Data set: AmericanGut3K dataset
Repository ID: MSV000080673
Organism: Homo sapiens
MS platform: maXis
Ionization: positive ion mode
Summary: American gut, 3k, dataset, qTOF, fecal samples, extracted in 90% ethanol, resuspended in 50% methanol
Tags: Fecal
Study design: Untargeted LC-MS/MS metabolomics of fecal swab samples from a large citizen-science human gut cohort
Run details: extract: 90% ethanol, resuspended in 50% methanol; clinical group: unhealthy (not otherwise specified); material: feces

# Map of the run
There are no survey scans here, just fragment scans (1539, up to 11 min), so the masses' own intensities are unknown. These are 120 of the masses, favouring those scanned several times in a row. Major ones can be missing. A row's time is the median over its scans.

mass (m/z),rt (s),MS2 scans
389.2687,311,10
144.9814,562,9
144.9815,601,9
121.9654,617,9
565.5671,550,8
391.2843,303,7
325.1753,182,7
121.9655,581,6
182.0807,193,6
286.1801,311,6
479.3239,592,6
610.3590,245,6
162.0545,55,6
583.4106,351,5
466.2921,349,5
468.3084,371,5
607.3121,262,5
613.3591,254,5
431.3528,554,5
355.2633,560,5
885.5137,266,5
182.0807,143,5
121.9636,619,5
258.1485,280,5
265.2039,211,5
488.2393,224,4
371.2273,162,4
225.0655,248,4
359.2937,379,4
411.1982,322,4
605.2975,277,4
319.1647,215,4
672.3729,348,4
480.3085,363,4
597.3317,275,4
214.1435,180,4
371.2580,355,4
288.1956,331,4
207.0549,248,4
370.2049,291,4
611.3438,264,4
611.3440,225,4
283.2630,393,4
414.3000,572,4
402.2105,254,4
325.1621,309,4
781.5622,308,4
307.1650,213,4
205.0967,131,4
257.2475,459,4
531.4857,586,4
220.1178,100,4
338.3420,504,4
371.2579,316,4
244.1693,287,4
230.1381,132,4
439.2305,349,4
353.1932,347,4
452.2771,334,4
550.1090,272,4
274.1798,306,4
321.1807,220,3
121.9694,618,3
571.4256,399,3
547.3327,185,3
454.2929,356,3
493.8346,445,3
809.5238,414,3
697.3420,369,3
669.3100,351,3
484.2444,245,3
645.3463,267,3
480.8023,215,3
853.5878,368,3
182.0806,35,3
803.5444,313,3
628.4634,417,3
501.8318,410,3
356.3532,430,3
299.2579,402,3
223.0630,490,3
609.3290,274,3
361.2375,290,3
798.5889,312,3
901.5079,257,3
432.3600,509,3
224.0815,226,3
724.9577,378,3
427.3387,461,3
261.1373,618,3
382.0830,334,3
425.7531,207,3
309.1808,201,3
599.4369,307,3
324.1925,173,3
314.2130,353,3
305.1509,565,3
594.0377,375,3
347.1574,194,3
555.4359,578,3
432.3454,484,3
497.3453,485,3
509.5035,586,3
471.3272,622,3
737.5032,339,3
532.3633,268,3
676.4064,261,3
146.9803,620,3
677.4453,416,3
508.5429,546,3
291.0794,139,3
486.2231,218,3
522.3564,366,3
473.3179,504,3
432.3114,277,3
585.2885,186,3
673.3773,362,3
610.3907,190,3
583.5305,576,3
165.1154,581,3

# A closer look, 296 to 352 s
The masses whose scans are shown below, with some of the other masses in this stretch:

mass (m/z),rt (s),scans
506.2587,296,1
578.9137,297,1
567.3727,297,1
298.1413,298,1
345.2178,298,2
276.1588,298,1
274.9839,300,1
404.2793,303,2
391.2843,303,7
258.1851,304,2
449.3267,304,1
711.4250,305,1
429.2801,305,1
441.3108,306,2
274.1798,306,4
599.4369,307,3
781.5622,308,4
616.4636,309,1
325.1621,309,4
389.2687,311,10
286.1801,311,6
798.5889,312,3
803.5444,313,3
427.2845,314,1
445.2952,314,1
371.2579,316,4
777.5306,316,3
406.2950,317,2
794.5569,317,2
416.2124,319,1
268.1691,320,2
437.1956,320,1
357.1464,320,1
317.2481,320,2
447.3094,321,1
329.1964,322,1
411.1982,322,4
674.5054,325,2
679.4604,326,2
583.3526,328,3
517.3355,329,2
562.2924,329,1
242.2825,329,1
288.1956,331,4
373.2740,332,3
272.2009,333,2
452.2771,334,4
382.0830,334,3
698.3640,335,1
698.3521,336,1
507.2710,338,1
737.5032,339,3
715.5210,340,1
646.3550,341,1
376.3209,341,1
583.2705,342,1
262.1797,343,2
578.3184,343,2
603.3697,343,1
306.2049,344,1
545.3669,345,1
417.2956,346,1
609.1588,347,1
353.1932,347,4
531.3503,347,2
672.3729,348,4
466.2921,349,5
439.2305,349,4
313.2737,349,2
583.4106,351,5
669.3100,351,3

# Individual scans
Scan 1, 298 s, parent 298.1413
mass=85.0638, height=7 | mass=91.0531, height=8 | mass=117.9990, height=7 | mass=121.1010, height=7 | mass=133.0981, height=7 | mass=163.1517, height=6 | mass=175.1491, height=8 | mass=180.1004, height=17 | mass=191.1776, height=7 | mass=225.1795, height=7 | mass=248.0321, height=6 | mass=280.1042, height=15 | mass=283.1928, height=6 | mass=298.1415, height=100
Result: Tentative composition C16H21NNaO3+. Another ion of the same compound would help confirm this.

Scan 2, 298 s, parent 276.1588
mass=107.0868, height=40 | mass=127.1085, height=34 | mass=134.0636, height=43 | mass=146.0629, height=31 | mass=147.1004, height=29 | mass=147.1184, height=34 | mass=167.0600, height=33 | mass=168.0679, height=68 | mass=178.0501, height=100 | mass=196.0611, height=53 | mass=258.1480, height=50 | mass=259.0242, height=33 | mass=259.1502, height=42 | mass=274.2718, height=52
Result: Tentative composition C16H22NO3+.

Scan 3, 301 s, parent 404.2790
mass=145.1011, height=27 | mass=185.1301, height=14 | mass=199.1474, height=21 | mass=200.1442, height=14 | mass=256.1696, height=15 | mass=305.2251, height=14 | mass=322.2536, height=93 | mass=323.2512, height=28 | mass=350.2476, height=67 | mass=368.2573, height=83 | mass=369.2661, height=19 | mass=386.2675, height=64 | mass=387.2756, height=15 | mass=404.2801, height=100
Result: The ion is C24H38NO4+.

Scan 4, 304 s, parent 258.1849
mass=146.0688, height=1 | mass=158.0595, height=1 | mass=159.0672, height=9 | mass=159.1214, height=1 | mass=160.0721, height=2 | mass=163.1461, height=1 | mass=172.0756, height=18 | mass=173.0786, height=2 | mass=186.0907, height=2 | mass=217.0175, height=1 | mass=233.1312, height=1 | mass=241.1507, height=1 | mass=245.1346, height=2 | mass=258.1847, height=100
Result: Ion C17H24NO+, likely [M+H]+ of C17H23NO; structure open. Likely class: Quinolines and derivatives.
Peak formulas, by exact mass:
  158.0595: C10H8NO+
  159.0672: C10H9NO+•
  172.0756: C11H10NO+
  186.0907: C12H12NO+
  258.1847: precursor

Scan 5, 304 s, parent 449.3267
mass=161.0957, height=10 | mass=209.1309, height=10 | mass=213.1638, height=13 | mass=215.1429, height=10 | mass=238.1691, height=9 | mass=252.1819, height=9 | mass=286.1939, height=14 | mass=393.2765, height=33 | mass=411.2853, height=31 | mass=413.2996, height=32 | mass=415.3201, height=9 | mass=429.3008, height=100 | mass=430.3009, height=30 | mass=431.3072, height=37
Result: Tentative composition C27H45O5+. This scan alone may not settle the call.

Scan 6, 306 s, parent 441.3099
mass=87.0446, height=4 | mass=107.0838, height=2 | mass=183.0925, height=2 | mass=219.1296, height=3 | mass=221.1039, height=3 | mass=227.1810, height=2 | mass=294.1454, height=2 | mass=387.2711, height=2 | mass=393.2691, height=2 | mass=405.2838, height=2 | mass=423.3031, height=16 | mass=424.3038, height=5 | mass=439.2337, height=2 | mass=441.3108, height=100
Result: Tentative composition C27H41N2O3+. This scan alone may not settle the call.

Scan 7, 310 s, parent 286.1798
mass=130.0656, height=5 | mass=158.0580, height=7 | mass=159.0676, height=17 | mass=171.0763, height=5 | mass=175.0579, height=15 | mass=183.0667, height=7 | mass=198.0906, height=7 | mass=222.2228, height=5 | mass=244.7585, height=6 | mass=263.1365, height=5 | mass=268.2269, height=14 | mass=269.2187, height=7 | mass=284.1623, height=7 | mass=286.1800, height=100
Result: Ion C18H24NO2+, likely [M+H]+ of C18H23NO2; structure open.

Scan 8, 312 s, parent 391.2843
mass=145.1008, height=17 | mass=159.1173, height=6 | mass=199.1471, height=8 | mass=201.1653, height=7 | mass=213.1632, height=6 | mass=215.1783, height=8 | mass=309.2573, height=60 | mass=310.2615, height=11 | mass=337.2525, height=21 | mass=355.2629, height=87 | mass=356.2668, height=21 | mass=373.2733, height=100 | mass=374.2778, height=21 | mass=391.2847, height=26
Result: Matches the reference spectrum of 12-Ketolithocholic acid. Formula C24H38O4, ion [M+H]+, structure CC(CCC(=O)O)C1CCC2C3CCC4CC(O)CCC4(C)C3CC(=O)C12C. Compound class: Lipids and lipid-like molecules / Steroids and steroid derivatives.
Peak formulas, by exact mass:
  145.1008: C11H13+
  199.1471: C15H19+
  213.1632: C16H21+
  215.1783: C16H23+
  309.2573: C23H33+
  373.2733: C24H37O3+
  391.2847: precursor

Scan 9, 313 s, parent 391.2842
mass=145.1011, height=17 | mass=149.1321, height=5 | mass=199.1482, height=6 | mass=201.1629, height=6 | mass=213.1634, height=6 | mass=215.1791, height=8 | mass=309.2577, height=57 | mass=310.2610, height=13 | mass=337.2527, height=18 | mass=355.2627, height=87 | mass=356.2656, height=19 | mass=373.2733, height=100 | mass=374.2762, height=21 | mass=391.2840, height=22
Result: Putatively 12-Ketolithocholic acid (C24H38O4, [M+H]+): CC(CCC(=O)O)C1CCC2C3CCC4CC(O)CCC4(C)C3CC(=O)C12C. (Lipids and lipid-like molecules / Steroids and steroid derivatives).
Peak formulas, by exact mass:
  145.1011: C11H13+
  149.1321: C11H17+
  199.1482: C15H19+
  201.1629: C15H21+
  213.1634: C16H21+
  215.1791: C16H23+
  355.2627: C24H35O2+
  373.2733: C24H37O3+
  391.2840: precursor

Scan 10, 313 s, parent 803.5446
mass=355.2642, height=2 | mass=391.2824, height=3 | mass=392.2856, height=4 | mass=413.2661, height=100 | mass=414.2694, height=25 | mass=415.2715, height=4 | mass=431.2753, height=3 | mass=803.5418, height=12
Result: The ion is C48H76NaO8+. Likely class: Steroids and steroid derivatives.
Peak formulas, by exact mass:
  413.2661: C26H37O4+
  803.5418: precursor

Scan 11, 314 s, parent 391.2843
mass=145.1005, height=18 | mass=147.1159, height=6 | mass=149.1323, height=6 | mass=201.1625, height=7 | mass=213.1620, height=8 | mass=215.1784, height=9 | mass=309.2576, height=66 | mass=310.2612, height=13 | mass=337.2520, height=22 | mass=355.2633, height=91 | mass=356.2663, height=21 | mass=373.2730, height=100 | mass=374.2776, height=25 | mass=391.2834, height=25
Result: Putatively 12-Ketolithocholic acid (C24H38O4, [M+H]+): CC(CCC(=O)O)C1CCC2C3CCC4CC(O)CCC4(C)C3CC(=O)C12C. Compound class: Steroids and steroid derivatives.
Peak formulas, by exact mass:
  145.1005: C11H13+
  149.1323: C11H17+
  201.1625: C15H21+
  213.1620: C16H21+
  215.1784: C16H23+
  337.2520: C24H33O+
  373.2730: C24H37O3+
  391.2834: precursor

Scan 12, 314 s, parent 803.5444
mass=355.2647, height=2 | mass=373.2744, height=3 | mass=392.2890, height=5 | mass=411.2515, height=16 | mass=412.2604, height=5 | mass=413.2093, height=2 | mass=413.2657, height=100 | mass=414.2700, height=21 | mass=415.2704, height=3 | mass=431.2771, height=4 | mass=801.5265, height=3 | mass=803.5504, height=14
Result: The ion is C48H76NaO8+. Likely class: Steroids and steroid derivatives.
Peak formulas, by exact mass:
  411.2515: C26H35O4+
  431.2771: C26H39O5+

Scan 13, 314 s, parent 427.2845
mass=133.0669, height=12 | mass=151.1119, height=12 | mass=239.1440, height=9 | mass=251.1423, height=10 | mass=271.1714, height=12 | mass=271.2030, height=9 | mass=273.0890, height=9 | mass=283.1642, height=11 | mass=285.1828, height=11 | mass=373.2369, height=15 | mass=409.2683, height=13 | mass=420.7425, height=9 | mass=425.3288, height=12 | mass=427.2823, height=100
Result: Tentative composition C27H39O4+. This scan alone may not settle the call.

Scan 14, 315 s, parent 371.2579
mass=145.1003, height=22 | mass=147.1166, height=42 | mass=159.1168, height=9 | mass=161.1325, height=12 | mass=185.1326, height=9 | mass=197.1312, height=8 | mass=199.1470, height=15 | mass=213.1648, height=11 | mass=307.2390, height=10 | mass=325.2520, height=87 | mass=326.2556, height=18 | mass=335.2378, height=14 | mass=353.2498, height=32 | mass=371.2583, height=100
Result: The ion is C24H35O3+. Likely class: Steroids and steroid derivatives. Possibly formed in the source.
Peak formulas, by exact mass:
  145.1003: C11H13+
  147.1166: C11H15+
  159.1168: C12H15+
  161.1325: C12H17+
  185.1326: C14H17+
  197.1312: C15H17+
  199.1470: C15H19+
  325.2520: C23H33O+
  371.2583: precursor

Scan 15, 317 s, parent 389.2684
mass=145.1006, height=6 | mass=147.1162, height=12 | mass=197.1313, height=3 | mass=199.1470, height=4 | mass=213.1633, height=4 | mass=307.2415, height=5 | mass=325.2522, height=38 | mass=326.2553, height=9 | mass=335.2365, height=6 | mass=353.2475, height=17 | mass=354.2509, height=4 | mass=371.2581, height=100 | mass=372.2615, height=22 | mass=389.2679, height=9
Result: The ion is C24H37O4+.

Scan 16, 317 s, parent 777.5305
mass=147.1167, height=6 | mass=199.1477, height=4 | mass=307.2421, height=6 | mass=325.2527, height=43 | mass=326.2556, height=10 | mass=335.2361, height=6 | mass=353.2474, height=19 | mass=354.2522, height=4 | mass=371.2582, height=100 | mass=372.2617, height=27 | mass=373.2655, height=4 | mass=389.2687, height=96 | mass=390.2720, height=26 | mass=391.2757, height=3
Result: The ion is C48H73O8+.

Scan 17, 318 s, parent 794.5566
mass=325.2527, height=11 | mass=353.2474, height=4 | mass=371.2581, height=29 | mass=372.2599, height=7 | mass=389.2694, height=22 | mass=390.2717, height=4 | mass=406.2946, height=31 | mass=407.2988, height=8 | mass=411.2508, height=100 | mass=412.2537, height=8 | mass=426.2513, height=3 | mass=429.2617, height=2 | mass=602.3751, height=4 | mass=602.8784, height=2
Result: Tentative composition C48H76NO8+. Another ion of the same compound would help confirm this.
Peak formulas, by exact mass:
  371.2581: C27H33N+•
  389.2694: C27H35NO+•
  406.2946: C24H40NO4+
  411.2508: C26H35O4+

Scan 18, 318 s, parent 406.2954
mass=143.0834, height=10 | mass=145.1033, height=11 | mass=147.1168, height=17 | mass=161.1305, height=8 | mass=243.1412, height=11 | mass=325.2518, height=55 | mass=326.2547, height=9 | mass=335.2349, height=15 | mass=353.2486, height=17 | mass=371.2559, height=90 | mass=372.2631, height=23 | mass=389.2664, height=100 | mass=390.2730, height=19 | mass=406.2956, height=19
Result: Ion C24H40NO4+, likely [M+NH4]+ of C24H36O4; structure open. Likely class: Steroids and steroid derivatives.
Structure candidates for C24H36O4 [M+NH4]+, most likely first:
  3,12-Diketocholanic acid, CC(CCC(=O)O)C1CCC2C3CCC4CC(=O)CCC4(C)C3CC(=O)C12C 0.40
  3,7-Diketocholanic acid, CC(CCC(=O)O)C1CCC2C3C(=O)CC4CC(=O)CCC4(C)C3CCC12C 0.03
  something else 0.57
Peak formulas, by exact mass:
  147.1168: C11H15+
  325.2518: C23H33O+
  335.2349: C24H31O+
  371.2559: C24H35O3+
  372.2631: C24H36O3+•
  389.2664: C24H37O4+
  406.2956: precursor

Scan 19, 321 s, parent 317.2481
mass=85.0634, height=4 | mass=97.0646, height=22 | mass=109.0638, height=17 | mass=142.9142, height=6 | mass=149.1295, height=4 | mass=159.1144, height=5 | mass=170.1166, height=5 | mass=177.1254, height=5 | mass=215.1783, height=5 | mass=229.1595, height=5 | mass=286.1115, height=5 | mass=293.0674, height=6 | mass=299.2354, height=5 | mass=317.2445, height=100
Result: The ion is C21H33O2+. This scan alone may not settle the call.

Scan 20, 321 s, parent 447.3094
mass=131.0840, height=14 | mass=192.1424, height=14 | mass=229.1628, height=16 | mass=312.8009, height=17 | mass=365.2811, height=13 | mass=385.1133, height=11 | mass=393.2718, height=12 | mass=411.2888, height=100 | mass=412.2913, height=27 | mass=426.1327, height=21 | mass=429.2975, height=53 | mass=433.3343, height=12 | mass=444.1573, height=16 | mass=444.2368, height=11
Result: The ion is C27H43O5+.

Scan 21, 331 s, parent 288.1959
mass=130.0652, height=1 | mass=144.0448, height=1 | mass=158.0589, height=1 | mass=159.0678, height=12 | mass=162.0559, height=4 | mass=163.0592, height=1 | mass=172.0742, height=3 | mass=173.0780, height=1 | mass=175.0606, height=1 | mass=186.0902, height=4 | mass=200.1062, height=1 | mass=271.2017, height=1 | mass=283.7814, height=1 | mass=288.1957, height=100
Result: The ion is C18H26NO2+. Likely class: Quinolines and derivatives.
Peak formulas, by exact mass:
  130.0652: C9H8N+
  144.0448: C9H6NO+
  158.0589: C10H8NO+
  159.0678: C10H9NO+•
  172.0742: C11H10NO+
  186.0902: C12H12NO+
  200.1062: C13H14NO+
  288.1957: precursor

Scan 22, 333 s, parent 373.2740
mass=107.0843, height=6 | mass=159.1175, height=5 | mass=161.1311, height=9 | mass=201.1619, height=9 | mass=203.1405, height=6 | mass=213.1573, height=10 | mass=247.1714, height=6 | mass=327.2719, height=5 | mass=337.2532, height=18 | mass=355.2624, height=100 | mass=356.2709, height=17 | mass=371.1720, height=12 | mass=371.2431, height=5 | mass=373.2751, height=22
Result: The ion is C24H37O3+. Likely class: Steroids and steroid derivatives.
Peak formulas, by exact mass:
  107.0843: C8H11+
  161.1311: C12H17+
  355.2624: C24H35O2+
  373.2751: precursor

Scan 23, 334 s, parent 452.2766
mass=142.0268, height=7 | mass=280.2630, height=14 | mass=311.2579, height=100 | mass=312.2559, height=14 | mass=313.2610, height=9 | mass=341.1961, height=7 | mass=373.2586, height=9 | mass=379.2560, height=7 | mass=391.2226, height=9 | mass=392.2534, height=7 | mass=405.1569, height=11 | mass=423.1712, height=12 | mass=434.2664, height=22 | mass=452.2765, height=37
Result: Lipid: LPE 16:1 (C21H42NO7P, [M+H]+).
Peak formulas, by exact mass:
  280.2630: C18H34NO+
  391.2226: C19H36O6P+
  392.2534: C19H39NO5P+
  452.2765: precursor

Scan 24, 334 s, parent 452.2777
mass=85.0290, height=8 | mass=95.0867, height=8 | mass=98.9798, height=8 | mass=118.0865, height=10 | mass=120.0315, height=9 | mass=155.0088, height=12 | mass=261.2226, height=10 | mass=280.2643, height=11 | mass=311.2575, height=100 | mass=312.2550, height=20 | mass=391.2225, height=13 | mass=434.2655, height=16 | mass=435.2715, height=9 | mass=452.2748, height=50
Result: [M+H]+ of LPE 16:1, C21H42NO7P (rule-based lipid annotation).
Peak formulas, by exact mass:
  85.0290: C4H5O2+
  118.0865: C5H12NO2+
  155.0088: C3H8O5P+
  311.2575: C19H35O3+
  391.2225: C19H36O6P+
  434.2655: C21H41NO6P+
  452.2748: precursor

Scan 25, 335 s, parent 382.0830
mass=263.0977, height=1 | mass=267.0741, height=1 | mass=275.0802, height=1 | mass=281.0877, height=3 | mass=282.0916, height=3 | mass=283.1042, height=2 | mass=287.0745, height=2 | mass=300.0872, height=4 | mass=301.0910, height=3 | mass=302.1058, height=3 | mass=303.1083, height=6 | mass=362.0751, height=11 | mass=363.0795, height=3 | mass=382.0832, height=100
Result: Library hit: celecoxib; C17H14F3N3O2S; [M+H]+; Cc1ccc(-c2cc(C(F)(F)F)nn2-c2ccc(S(N)(=O)=O)cc2)cc1. Belongs to Organoheterocyclic compounds / Azoles.
Peak formulas, by exact mass:
  263.0977: C14H13F2N2O+
  267.0741: C13H13F2N2S+
  282.0916: C17H13FNO2+
  283.1042: C14H14F3N2O+
  287.0745: C16H11F2NO2+•
  303.1083: C17H14F3N2+ (piece *c1ccc(-n2nc(C(F)(F)F)cc2-c2ccc(C)cc2)cc1)
  362.0751: C17H14F2N3O2S+
  382.0832: precursor

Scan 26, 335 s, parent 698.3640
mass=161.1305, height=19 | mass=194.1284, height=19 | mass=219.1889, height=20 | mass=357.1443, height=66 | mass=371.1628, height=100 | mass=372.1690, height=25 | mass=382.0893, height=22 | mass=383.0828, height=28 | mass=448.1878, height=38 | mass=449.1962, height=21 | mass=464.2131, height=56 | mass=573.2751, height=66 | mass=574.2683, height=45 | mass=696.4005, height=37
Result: Unassigned.

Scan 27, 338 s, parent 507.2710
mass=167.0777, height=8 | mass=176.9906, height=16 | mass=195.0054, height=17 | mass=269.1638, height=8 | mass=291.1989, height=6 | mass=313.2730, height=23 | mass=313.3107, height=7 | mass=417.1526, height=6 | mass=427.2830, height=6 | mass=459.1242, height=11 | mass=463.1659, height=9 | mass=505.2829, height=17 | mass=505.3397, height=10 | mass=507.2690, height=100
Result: Tentative composition C29H40NaO6+.

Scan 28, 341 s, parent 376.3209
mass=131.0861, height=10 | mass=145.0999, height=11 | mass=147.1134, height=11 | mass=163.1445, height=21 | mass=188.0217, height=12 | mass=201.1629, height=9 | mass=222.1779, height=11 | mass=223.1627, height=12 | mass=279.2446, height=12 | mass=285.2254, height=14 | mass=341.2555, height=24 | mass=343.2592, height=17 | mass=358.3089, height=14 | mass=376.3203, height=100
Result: Tentative composition C24H42NO2+.

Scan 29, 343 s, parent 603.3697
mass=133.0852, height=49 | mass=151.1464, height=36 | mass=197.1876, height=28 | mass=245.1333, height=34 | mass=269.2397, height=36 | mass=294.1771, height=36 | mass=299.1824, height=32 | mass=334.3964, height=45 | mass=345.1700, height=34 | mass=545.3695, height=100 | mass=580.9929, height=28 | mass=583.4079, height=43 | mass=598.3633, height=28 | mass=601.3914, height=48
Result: By mass alone: 133.0852 C6H13O3+. Commonly read as 133.0852 (polyethylene glycol unit), though other structures fit.

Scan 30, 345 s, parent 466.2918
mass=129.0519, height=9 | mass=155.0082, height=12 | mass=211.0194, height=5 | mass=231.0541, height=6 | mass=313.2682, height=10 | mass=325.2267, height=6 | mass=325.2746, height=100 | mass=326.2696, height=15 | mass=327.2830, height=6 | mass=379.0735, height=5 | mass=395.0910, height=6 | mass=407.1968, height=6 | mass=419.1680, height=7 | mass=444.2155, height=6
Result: The ion is C22H45NO7P+.

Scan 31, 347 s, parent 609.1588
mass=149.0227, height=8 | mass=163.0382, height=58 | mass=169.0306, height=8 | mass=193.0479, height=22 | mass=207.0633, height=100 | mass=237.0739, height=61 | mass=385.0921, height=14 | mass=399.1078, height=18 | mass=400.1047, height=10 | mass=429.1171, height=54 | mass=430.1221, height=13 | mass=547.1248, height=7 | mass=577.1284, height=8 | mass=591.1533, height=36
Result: Ion C31H29O13+, likely [M+H]+ of C31H28O13; structure open. This scan alone may not settle the call.
Peak formulas, by exact mass:
  149.0227: C8H5O3+
  163.0382: C9H7O3+
  193.0479: C10H9O4+
  237.0739: C12H13O5+
  429.1171: C22H21O9+

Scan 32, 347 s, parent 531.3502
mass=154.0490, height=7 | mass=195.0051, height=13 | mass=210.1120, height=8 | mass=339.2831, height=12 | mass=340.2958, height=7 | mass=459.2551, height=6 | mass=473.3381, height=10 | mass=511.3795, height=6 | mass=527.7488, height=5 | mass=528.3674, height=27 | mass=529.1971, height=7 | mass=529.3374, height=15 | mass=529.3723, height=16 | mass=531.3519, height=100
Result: By mass alone: 154.0490 C7H8NO3+.

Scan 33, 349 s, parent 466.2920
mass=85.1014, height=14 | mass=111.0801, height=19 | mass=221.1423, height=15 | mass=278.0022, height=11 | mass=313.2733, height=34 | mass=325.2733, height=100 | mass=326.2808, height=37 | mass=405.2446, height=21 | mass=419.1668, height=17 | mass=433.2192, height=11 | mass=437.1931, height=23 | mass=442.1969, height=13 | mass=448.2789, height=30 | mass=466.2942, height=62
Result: LPE 17:1, C22H44NO7P, [M+H]+; lysophosphatidylethanolamine by its class-specific fragments.
Peak formulas, by exact mass:
  85.1014: C6H13+
  111.0801: C7H11O+
  313.2733: C19H37O3+
  325.2733: C20H37O3+
  448.2789: C22H43NO6P+
  466.2942: precursor

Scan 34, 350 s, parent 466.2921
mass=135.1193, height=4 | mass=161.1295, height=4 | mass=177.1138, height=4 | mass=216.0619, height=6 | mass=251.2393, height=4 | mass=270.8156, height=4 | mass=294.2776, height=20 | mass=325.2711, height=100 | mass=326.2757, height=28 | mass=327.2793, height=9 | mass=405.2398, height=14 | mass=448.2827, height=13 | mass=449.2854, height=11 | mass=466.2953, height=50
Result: LPE 17:1, C22H44NO7P, [M+H]+; lysophosphatidylethanolamine by its class-specific fragments.
Peak formulas, by exact mass:
  216.0619: C5H15NO6P+
  294.2776: C19H36NO+
  466.2953: precursor

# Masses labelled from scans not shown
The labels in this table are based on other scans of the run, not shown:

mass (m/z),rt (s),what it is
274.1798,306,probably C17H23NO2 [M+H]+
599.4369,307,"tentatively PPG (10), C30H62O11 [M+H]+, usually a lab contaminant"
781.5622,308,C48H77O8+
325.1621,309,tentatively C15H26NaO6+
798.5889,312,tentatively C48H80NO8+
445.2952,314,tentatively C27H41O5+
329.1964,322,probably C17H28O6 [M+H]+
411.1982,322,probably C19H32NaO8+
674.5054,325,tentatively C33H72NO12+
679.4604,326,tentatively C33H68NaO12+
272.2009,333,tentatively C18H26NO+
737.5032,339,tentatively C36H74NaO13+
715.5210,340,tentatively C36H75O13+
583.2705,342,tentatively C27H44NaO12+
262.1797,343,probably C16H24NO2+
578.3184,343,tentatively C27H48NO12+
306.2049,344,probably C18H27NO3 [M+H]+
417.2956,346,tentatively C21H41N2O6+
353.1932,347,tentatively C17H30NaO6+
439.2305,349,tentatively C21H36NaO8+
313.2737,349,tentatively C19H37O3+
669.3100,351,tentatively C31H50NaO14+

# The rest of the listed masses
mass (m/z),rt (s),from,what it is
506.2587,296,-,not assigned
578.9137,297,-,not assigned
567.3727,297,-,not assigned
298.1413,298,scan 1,tentatively C16H21NNaO3+
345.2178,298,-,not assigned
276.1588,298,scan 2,tentatively C16H22NO3+
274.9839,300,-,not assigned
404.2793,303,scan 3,probably C24H38NO4+
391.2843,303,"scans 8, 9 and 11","putatively 12-Ketolithocholic acid, C24H38O4 [M+H]+"
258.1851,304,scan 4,probably C17H23NO [M+H]+
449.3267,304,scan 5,tentatively C27H45O5+
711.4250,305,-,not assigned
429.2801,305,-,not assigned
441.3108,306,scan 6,tentatively C27H41N2O3+
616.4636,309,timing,"probably [M+NH4]+ of the molecule that gives 599.4369 (tentatively PPG (10)), usually a lab contaminant"
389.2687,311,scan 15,probably C24H37O4+
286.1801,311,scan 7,probably C18H23NO2 [M+H]+
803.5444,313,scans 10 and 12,C48H76NaO8+
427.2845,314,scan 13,tentatively C27H39O4+
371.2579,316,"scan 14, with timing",probably [M+H-H2O]+ of the molecule that gives 406.2950 (C24H36O4)
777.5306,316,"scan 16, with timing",probably [2M+H]+ of the molecule that gives 406.2950 (C24H36O4)
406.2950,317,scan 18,probably C24H36O4 [M+NH4]+
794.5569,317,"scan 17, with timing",probably [2M+NH4]+ of the molecule that gives 406.2950 (C24H36O4)
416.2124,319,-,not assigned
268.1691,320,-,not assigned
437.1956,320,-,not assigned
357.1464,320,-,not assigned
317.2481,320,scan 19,probably C21H33O2+
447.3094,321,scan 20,probably C27H43O5+
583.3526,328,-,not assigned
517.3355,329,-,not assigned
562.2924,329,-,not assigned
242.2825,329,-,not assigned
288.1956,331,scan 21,C18H26NO2+
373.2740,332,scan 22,C24H37O3+
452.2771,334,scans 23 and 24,"LPE 16:1, C21H42NO7P [M+H]+"
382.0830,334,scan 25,"putatively celecoxib, C17H14F3N3O2S [M+H]+"
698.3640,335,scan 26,not assigned
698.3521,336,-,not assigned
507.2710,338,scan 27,tentatively C29H40NaO6+
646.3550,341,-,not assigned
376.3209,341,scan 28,tentatively C24H42NO2+
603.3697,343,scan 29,not assigned
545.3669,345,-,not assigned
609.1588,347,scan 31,probably C31H28O13 [M+H]+
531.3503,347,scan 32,not assigned
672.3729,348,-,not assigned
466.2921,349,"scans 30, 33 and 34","LPE 17:1, C22H44NO7P [M+H]+"
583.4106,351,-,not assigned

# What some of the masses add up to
- At 307 s, 2 masses probably come from one molecule, tentatively PPG (10) (C30H62O11), usually a lab contaminant: 599.4369 [M+H]+ and 616.4636 [M+NH4]+.
- At 317 s, 4 masses probably come from one molecule, C24H36O4: 406.2950 [M+NH4]+, 371.2579 [M+H-H2O]+, 777.5306 [2M+H]+ and 794.5569 [2M+NH4]+.